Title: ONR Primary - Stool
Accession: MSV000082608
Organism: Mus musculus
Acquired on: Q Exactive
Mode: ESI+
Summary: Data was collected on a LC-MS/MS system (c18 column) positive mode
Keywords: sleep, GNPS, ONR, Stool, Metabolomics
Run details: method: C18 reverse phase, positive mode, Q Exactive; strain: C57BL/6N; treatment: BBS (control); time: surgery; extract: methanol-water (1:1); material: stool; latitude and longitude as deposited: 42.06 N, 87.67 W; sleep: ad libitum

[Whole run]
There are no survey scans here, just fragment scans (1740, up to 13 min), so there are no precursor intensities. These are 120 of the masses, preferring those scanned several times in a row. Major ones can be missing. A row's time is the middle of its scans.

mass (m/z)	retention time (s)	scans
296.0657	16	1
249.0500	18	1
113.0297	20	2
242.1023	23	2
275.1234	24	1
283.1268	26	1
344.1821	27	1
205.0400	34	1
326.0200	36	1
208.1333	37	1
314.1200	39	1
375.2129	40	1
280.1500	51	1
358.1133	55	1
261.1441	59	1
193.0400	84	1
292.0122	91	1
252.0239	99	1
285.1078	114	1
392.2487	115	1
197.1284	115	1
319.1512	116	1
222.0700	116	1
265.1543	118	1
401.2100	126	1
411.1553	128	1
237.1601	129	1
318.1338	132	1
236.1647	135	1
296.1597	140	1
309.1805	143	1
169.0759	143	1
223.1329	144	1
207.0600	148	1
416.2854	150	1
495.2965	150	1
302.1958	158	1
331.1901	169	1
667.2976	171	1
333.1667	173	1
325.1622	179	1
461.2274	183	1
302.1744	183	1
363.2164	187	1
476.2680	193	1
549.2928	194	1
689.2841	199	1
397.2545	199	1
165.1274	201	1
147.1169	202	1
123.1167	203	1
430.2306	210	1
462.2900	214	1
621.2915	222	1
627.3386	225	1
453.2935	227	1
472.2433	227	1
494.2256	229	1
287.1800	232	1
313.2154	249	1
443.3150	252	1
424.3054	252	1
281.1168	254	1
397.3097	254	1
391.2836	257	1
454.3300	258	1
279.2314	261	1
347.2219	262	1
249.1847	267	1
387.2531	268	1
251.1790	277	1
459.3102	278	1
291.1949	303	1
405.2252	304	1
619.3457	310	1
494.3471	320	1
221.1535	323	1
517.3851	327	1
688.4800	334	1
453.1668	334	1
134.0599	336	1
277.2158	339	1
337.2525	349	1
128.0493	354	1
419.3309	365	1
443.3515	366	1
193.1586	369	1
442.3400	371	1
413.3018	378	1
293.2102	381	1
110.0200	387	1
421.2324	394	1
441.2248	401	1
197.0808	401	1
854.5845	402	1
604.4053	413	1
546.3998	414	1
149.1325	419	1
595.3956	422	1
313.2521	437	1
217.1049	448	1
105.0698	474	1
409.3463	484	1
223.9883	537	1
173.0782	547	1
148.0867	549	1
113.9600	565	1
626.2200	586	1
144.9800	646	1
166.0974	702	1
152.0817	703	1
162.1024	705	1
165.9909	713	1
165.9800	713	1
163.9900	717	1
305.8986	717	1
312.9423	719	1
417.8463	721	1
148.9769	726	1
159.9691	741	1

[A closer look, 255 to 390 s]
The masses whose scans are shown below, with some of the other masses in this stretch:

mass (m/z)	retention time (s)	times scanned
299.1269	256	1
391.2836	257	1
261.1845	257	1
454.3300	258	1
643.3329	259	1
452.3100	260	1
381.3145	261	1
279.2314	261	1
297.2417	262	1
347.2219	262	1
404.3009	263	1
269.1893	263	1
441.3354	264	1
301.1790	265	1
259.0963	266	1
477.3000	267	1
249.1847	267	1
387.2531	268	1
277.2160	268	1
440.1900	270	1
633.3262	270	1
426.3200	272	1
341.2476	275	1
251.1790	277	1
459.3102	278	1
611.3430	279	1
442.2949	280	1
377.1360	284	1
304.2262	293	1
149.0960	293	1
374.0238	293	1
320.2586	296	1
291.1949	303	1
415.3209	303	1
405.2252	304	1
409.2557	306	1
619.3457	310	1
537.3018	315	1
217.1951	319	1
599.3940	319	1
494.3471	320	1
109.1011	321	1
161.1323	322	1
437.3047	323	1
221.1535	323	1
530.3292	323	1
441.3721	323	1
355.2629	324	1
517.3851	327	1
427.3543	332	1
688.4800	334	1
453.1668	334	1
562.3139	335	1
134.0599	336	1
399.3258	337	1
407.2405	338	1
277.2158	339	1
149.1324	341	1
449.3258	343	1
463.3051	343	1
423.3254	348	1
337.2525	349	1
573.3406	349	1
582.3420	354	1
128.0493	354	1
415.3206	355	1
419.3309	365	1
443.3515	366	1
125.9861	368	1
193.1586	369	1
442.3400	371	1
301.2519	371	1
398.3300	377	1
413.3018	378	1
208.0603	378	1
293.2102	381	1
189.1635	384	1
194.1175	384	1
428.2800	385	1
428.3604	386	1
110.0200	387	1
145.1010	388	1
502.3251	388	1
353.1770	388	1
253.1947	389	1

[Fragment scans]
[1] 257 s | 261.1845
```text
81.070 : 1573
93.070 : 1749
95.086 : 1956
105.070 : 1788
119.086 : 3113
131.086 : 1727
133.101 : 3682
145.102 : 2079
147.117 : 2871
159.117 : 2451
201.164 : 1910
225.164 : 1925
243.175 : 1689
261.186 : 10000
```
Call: Composition C17H25O2+; not identified further. May be an in-source fragment.
Peak formulas, by exact mass: 261.186 = C17H25O2+ precursor; 243.175 = C17H23O+; 225.164 = C17H21+; 201.164 = C15H21+; 159.117 = C12H15+; 147.117 = C11H15+; 145.102 = C11H13+; 133.101 = C10H13+; 131.086 = C10H11+; 119.086 = C9H11+; 105.070 = C8H9+; 95.086 = C7H11+; 93.070 = C7H9+; 81.070 = C6H9+

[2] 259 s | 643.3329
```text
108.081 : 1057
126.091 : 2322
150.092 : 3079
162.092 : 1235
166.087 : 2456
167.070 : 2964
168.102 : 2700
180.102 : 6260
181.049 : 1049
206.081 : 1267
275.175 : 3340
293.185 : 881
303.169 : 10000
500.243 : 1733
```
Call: Low-mass fragments fit 168.102 C9H14NO2+, 166.087 C9H12NO2+, 150.092 C9H12NO+, 126.091 C7H12NO+, 108.081 C7H10N+.

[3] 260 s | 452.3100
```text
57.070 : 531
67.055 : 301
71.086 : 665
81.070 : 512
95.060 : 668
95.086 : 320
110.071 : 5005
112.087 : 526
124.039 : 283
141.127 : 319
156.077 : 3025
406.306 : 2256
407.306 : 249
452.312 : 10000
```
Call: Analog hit: His-CA | CC(CCC(=O)NC(Cc1c[nH]cn1)C(=O)O)C1CCC2C3C(O)CC4CC(O)CCC4(C)C3CC(O)C12C | [M+H-H2O]+ | delta -76.0313 | -C6H4. Ion formula C24H42N3O5+. The link is tentative.
Peak formulas, by exact mass: 452.312 = C24H42N3O5+ precursor; 156.077 = C6H10N3O2+; 112.087 = C5H10N3+; 110.071 = C5H8N3+; 95.086 = C7H11+; 95.060 = C5H7N2+; 81.070 = C6H9+; 71.086 = C5H11+; 67.055 = C5H7+; 57.070 = C4H9+

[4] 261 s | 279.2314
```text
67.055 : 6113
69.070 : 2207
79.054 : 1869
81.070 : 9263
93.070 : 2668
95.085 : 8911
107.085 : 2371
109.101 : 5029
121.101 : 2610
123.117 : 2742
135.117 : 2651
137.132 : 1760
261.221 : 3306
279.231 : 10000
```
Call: Composition C18H31O2+; not identified further.
Peak formulas, by exact mass: 279.231 = C18H31O2+ precursor; 261.221 = C18H29O+; 137.132 = C10H17+; 135.117 = C10H15+; 123.117 = C9H15+; 121.101 = C9H13+; 109.101 = C8H13+; 107.085 = C8H11+; 95.085 = C7H11+; 93.070 = C7H9+; 81.070 = C6H9+; 79.054 = C6H7+; 69.070 = C5H9+; 67.055 = C5H7+

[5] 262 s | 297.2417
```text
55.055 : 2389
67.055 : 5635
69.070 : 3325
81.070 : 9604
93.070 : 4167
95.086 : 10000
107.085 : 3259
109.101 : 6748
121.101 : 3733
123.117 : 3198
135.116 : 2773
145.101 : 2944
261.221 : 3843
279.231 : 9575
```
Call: Composition C18H33O3+; not identified further.
Peak formulas, by exact mass: 279.231 = C18H31O2+; 261.221 = C18H29O+; 145.101 = C11H13+; 135.116 = C10H15+; 123.117 = C9H15+; 121.101 = C9H13+; 109.101 = C8H13+; 107.085 = C8H11+; 95.086 = C7H11+; 93.070 = C7H9+; 81.070 = C6H9+; 69.070 = C5H9+; 67.055 = C5H7+; 55.055 = C4H7+

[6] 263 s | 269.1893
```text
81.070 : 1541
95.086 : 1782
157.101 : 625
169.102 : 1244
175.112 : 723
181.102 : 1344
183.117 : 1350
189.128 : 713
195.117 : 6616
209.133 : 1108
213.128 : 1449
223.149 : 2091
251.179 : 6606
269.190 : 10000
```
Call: Composition C19H25O+; not identified further.
Peak formulas, by exact mass: 269.190 = C19H25O+ precursor; 251.179 = C19H23+; 209.133 = C16H17+; 195.117 = C15H15+; 189.128 = C13H17O+; 183.117 = C14H15+; 181.102 = C14H13+; 175.112 = C12H15O+; 169.102 = C13H13+; 157.101 = C12H13+; 95.086 = C7H11+; 81.070 = C6H9+

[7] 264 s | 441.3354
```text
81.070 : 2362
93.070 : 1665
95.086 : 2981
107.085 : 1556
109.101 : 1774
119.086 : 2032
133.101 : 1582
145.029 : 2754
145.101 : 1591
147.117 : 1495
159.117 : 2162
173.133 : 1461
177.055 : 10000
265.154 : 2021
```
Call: Composition C29H45O3+; not identified further.
Peak formulas, by exact mass: 177.055 = C10H9O3+; 173.133 = C13H17+; 159.117 = C12H15+; 147.117 = C11H15+; 145.101 = C11H13+; 145.029 = C9H5O2+; 133.101 = C10H13+; 119.086 = C9H11+; 109.101 = C8H13+; 107.085 = C8H11+; 95.086 = C7H11+; 93.070 = C7H9+; 81.070 = C6H9+

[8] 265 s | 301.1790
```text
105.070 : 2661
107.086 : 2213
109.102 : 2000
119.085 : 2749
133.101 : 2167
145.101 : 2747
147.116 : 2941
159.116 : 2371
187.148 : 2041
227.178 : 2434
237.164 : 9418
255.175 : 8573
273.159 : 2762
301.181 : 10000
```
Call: The ion is best explained as C19H25O3+.
Peak formulas, by exact mass: 301.181 = C19H25O3+ precursor; 255.175 = C18H23O+; 237.164 = C18H21+; 187.148 = C14H19+; 159.116 = C12H15+; 147.116 = C11H15+; 145.101 = C11H13+; 133.101 = C10H13+; 119.085 = C9H11+; 109.102 = C8H13+; 107.086 = C8H11+; 105.070 = C8H9+

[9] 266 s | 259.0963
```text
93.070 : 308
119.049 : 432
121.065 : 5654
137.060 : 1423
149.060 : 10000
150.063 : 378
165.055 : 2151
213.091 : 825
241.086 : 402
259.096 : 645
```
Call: [M+H]+ of C15H14O4: O-Desmethylangolensin, CC(C(=O)c1ccc(O)cc1O)c1ccc(O)cc1. Likely class: Stilbenes.
Peak formulas, by exact mass: 259.096 = C15H15O4+ precursor; 241.086 = C15H13O3+; 213.091 = C14H13O2+; 165.055 = C9H9O3+ (piece *C(C)C(=O)c1ccc(O)cc1O); 149.060 = C9H9O2+ (piece *C(=O)C(C)c1ccc(O)cc1); 137.060 = C8H9O2+; 121.065 = C8H9O+ (piece *C(C)c1ccc(O)cc1); 119.049 = C8H7O+
Possible structures for C15H14O4 [M+H]+ (probability): O-Desmethylangolensin, CC(C(=O)c1ccc(O)cc1O)c1ccc(O)cc1 0.97; not listed 0.03

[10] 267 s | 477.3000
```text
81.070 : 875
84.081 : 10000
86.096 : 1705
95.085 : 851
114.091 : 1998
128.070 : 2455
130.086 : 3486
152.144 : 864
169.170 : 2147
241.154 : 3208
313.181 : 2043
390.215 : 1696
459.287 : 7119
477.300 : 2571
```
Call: Low-mass fragments fit 169.170 C10H21N2+, 152.144 C10H18N+, 130.086 C6H12NO2+, 128.070 C6H10NO2+, 114.091 C6H12NO+, 95.085 C7H11+, 86.096 C5H12N+, 84.081 C5H10N+, 81.070 C6H9+. Possible markers: 86.096 (leucine or isoleucine immonium), 84.081 (lysine or pipecolate immonium).

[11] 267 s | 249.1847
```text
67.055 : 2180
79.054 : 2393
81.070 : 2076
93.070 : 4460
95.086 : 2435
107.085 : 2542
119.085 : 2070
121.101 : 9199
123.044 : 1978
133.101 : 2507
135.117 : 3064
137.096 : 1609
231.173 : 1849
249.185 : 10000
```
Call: Composition C16H25O2+; not identified further.
Peak formulas, by exact mass: 249.185 = C16H25O2+ precursor; 231.173 = C16H23O+; 137.096 = C9H13O+; 135.117 = C10H15+; 133.101 = C10H13+; 123.044 = C7H7O2+; 121.101 = C9H13+; 119.085 = C9H11+; 107.085 = C8H11+; 95.086 = C7H11+; 93.070 = C7H9+; 81.070 = C6H9+; 79.054 = C6H7+; 67.055 = C5H7+

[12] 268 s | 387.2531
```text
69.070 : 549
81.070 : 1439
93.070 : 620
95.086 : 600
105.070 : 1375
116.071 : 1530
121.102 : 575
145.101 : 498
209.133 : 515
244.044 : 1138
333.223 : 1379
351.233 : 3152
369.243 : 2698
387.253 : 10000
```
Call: Composition C24H35O4+; not identified further. Likely class: Steroids and steroid derivatives.
Peak formulas, by exact mass: 387.253 = C24H35O4+ precursor; 369.243 = C24H33O3+; 351.233 = C24H31O2+; 209.133 = C16H17+; 145.101 = C11H13+; 121.102 = C9H13+; 105.070 = C8H9+; 95.086 = C7H11+; 93.070 = C7H9+; 81.070 = C6H9+; 69.070 = C5H9+

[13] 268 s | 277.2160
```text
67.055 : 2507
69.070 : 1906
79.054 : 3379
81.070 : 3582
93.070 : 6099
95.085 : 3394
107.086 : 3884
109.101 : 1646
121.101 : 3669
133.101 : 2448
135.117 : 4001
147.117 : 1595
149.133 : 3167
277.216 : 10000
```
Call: Composition C18H29O2+; not identified further.
Peak formulas, by exact mass: 277.216 = C18H29O2+ precursor; 149.133 = C11H17+; 147.117 = C11H15+; 135.117 = C10H15+; 133.101 = C10H13+; 121.101 = C9H13+; 109.101 = C8H13+; 107.086 = C8H11+; 95.085 = C7H11+; 93.070 = C7H9+; 81.070 = C6H9+; 79.054 = C6H7+; 69.070 = C5H9+; 67.055 = C5H7+

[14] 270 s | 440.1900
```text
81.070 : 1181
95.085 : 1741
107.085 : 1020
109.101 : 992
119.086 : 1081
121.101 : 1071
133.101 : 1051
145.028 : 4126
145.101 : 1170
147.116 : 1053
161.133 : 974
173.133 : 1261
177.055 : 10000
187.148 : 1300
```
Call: Low-mass fragments fit 173.133 C13H17+, 161.133 C12H17+, 147.116 C11H15+, 145.101 C11H13+, 133.101 C10H13+, 121.101 C9H13+, 119.086 C9H11+, 109.101 C8H13+, 107.085 C8H11+, 95.085 C7H11+, 81.070 C6H9+. Tentative formulas, best first: C21H30NO9+, score 0.43.

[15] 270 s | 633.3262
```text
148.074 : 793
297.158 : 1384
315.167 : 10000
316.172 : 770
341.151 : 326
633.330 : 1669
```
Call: Likely formula C33H46N4O7 ([M+Na]+, ion C33H46N4NaO7+). Likely class: Tetrapyrroles and derivatives. Another ion of the same compound would help confirm this.
Peak formulas, by exact mass: 633.330 = C33H46N4NaO7+ precursor; 297.158 = C16H22N2NaO2+; 148.074 = C7H11NNaO+

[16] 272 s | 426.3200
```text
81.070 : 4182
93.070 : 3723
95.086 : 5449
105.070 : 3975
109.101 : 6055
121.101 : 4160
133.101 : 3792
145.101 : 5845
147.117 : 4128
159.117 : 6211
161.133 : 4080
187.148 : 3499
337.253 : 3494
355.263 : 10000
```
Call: Likely formula C24H40O5 ([M+NH4]+, ion C24H44NO5+). Likely class: Steroids and steroid derivatives.
Peak formulas, by exact mass: 355.263 = C24H35O2+; 337.253 = C24H33O+; 187.148 = C14H19+; 161.133 = C12H17+; 159.117 = C12H15+; 147.117 = C11H15+; 145.101 = C11H13+; 133.101 = C10H13+; 121.101 = C9H13+; 109.101 = C8H13+; 105.070 = C8H9+; 95.086 = C7H11+; 93.070 = C7H9+; 81.070 = C6H9+

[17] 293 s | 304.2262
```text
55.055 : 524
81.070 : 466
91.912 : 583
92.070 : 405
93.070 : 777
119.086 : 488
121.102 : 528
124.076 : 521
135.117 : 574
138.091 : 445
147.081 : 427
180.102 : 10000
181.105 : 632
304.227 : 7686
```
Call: Tentative formulas, best first: C19H30NO2+, score 0.83. Top candidate: [M+H]+ of C19H29NO2. If C19H30NO2+: assigned product ions: 180.102 C10H14NO2+, 147.081 C10H11O+, 138.091 C8H12NO+, 135.117 C10H15+, 124.076 C7H10NO+, 121.102 C9H13+, 119.086 C9H11+, 93.070 C7H9+, 81.070 C6H9+, 55.055 C4H7+.

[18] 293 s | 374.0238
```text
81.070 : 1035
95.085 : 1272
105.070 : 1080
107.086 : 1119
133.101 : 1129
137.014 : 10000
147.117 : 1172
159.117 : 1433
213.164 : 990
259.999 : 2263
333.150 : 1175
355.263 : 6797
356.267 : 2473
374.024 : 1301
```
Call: [M+Na]+ of C14H13N3O4S2, probably Meloxicam, Cc1cnc(NC(=O)C2=C(O)c3ccccc3S(=O)(=O)N2C)s1. Likely class: Benzothiazines. Another ion of the same compound would help confirm this.
Peak formulas, by exact mass: 374.024 = C14H13N3NaO4S2+ precursor; 259.999 = C10H7NNaO4S+; 137.014 = C4H6N2NaS+; 107.086 = C8H11+; 105.070 = C8H9+; 81.070 = C6H9+

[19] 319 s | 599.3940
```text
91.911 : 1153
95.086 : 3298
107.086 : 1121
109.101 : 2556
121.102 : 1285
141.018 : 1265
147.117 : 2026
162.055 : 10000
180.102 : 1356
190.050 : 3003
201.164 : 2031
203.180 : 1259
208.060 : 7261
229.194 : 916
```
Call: Composition C36H55O7+; not identified further. A better scan would help confirm this. Much of the strong signal is not assigned to this ion.

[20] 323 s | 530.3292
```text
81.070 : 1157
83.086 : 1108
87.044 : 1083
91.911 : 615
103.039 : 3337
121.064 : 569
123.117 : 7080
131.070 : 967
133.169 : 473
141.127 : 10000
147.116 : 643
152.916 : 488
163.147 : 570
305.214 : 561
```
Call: Tentative formulas, best first: C31H48NO4S+, score 0.77. If C31H48NO4S+: fragment formulas: 163.147 C12H19+, 147.116 C11H15+, 141.127 C9H17O+, 131.070 C6H11O3+, 123.117 C9H15+, 121.064 C8H9O+, 103.039 C4H7O3+, 87.044 C4H7O2+, 83.086 C6H11+, 81.070 C6H9+.

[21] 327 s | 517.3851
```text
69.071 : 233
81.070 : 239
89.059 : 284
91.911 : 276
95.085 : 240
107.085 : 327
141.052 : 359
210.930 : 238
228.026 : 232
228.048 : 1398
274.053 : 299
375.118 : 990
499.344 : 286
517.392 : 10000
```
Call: Low-mass fragments fit 107.085 C8H11+, 95.085 C7H11+, 89.059 C4H9O2+, 81.070 C6H9+, 69.071 C5H9+. Possible markers: 89.059 (polyethylene glycol unit).

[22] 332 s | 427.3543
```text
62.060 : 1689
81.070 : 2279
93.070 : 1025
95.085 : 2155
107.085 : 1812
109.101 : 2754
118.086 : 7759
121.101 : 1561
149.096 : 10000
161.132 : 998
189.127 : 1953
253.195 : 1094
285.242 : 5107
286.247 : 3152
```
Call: Ion formula probably C29H47O2+.
Peak formulas, by exact mass: 253.195 = C19H25+; 189.127 = C13H17O+; 161.132 = C12H17+; 149.096 = C10H13O+; 121.101 = C9H13+; 109.101 = C8H13+; 107.085 = C8H11+; 95.085 = C7H11+; 93.070 = C7H9+; 81.070 = C6H9+
Possible structures for C29H46O2 [M+H]+ (probability): Cholesta-3,5-dien-3-ol acetate, CC(=O)OC1=CC2=CCC3C(CCC4(C)C(C(C)CCCC(C)C)CCC34)C2(C)CC1 0.10; CC(C)=CCCC(C)=CCCC(C)CCCC1(C)CCc2c(C)c(O)c(C)c(C)c2O1 0.08; not listed 0.82

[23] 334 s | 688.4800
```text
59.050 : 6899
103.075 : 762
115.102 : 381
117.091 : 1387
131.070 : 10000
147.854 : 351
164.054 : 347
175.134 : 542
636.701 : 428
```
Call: Ion formula probably C33H70NO13+. A better scan would help confirm this.
Peak formulas, by exact mass: 175.134 = C9H19O3+; 131.070 = C6H11O3+; 117.091 = C6H13O2+; 103.075 = C5H11O2+; 59.050 = C3H7O+
Possible structures for C33H66O13 [M+NH4]+ (probability): CC(O)COC(C)COC(C)COC(C)COC(C)COC(C)COC(C)COC(C)COC(C)COC(C)COC(C)C(=O)O (in silico) 0.06; CC(O)COC(C)COC(C)COC(C)COC(C)COC(C)COC(C)COC(C)COC(C)COC(C)COCCC(=O)O 0.05; not listed 0.89

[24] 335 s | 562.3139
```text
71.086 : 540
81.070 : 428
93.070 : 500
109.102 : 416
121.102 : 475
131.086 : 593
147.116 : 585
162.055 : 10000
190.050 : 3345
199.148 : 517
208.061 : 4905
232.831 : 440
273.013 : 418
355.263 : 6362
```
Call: Low-mass fragments fit 131.086 C10H11+, 71.086 C5H11+.

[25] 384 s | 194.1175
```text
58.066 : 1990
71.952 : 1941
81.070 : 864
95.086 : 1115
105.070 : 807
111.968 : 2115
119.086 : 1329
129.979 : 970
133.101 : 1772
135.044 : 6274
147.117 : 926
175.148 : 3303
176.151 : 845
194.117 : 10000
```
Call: Likely formula C11H15NO2 ([M+H]+, ion C11H16NO2+).
Peak formulas, by exact mass: 194.117 = C11H16NO2+ precursor; 135.044 = C8H7O2+; 133.101 = C10H13+; 119.086 = C9H11+; 105.070 = C8H9+; 95.086 = C7H11+; 81.070 = C6H9+; 58.066 = C3H8N+

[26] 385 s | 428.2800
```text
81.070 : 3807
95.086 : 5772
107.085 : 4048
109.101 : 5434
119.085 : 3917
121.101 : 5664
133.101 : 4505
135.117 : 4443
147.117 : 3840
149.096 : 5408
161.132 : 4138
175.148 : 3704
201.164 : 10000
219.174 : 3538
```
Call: Tentative formulas, best first: C26H38NO4+, score 0.60. Top candidate: [M+H]+ of C26H37NO4. If C26H38NO4+: peaks explained: 219.174 C15H23O+, 201.164 C15H21+, 175.148 C13H19+, 161.132 C12H17+, 149.096 C10H13O+, 147.117 C11H15+, 135.117 C10H15+, 133.101 C10H13+, 121.101 C9H13+, 119.085 C9H11+, 109.101 C8H13+, 107.085 C8H11+, 95.086 C7H11+, 81.070 C6H9+.

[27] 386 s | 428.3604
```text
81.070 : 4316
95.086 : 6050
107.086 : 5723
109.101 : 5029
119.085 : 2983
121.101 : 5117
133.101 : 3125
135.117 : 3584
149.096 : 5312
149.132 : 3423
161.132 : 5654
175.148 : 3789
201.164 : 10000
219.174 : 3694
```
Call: Composition C29H47O2+; not identified further. The selected precursor is its M+1 isotope peak.

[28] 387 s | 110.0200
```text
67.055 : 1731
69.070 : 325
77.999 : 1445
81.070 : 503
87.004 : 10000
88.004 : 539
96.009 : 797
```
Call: Unknown.

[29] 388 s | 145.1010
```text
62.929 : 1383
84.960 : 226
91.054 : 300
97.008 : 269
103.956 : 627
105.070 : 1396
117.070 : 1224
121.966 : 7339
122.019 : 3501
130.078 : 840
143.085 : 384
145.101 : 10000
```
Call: Ion formula probably C11H13+. May be an in-source fragment.

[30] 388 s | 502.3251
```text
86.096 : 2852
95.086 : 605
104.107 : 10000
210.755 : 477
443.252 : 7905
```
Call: Likely formula C24H50NO6P ([M+Na]+, ion C24H50NNaO6P+). Likely class: Glycerophospholipids.
Peak formulas, by exact mass: 443.252 = C21H41NaO6P+; 104.107 = C5H14NO+; 95.086 = C7H11+; 86.096 = C5H12N+

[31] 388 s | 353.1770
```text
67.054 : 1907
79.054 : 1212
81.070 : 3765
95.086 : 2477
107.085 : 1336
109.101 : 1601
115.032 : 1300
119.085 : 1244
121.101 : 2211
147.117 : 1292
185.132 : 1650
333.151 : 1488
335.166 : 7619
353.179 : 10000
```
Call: Composition C20H22FN4O+; not identified further. A better scan would help confirm this.
Peak formulas, by exact mass: 353.179 = C20H22FN4O+ precursor; 335.166 = C20H20FN4+; 185.132 = C14H17+; 147.117 = C11H15+; 121.101 = C9H13+; 119.085 = C9H11+; 109.101 = C8H13+; 107.085 = C8H11+; 95.086 = C7H11+; 81.070 = C6H9+; 79.054 = C6H7+; 67.054 = C5H7+

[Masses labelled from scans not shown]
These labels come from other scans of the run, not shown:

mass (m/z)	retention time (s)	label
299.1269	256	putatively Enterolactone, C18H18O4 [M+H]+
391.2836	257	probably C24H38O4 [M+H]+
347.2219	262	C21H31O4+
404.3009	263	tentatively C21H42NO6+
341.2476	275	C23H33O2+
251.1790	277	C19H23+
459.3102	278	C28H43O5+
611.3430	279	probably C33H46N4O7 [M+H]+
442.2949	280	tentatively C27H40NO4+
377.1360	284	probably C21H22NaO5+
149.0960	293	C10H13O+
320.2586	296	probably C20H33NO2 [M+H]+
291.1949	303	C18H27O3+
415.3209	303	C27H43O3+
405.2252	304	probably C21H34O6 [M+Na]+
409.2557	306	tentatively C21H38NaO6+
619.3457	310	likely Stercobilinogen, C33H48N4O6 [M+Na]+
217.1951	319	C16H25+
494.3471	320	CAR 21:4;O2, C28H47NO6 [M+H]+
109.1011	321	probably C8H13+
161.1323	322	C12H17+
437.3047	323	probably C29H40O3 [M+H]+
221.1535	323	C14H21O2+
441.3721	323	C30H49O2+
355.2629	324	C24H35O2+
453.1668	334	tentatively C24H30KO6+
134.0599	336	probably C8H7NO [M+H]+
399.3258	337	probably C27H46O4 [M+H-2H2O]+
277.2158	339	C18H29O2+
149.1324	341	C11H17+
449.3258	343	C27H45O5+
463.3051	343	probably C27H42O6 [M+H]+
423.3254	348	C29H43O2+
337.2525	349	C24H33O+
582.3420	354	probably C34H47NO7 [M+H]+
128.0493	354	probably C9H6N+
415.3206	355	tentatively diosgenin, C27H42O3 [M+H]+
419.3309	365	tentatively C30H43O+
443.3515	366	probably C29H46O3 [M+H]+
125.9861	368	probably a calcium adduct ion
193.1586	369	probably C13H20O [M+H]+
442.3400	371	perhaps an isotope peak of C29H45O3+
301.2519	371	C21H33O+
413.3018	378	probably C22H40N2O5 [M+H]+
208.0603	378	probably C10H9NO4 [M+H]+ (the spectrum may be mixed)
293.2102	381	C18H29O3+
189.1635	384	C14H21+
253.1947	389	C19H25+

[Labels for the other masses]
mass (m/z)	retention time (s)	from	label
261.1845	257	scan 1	C17H25O2+
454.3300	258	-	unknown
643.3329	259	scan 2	unknown
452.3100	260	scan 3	C24H42N3O5+
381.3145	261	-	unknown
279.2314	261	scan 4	C18H31O2+
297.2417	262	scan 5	C18H33O3+
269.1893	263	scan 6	C19H25O+
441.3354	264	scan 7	C29H45O3+
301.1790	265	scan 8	C19H25O3+
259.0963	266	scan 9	O-Desmethylangolensin, C15H14O4 [M+H]+
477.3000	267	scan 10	unknown
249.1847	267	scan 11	C16H25O2+
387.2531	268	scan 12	C24H35O4+
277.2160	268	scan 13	C18H29O2+
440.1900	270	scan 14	unknown
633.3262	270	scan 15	probably C33H46N4O7 [M+Na]+
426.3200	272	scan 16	probably C24H40O5 [M+NH4]+
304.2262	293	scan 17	unknown
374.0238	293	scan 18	likely Meloxicam, C14H13N3O4S2 [M+Na]+
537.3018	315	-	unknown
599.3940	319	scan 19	probably C36H55O7+ (the spectrum may be mixed)
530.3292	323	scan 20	unknown
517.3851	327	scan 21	unknown
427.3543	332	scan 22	tentatively C29H47O2+
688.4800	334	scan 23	tentatively C33H70NO13+
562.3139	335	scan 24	unknown
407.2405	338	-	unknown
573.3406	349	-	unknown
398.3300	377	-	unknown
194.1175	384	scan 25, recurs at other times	probably C11H15NO2 [M+H]+ (perhaps background, or a peak's tail)
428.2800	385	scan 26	unknown
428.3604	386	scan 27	perhaps an isotope peak of C29H47O2+
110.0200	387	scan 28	unknown
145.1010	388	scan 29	tentatively C11H13+
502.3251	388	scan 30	probably C24H50NO6P [M+Na]+
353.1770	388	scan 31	probably C20H22FN4O+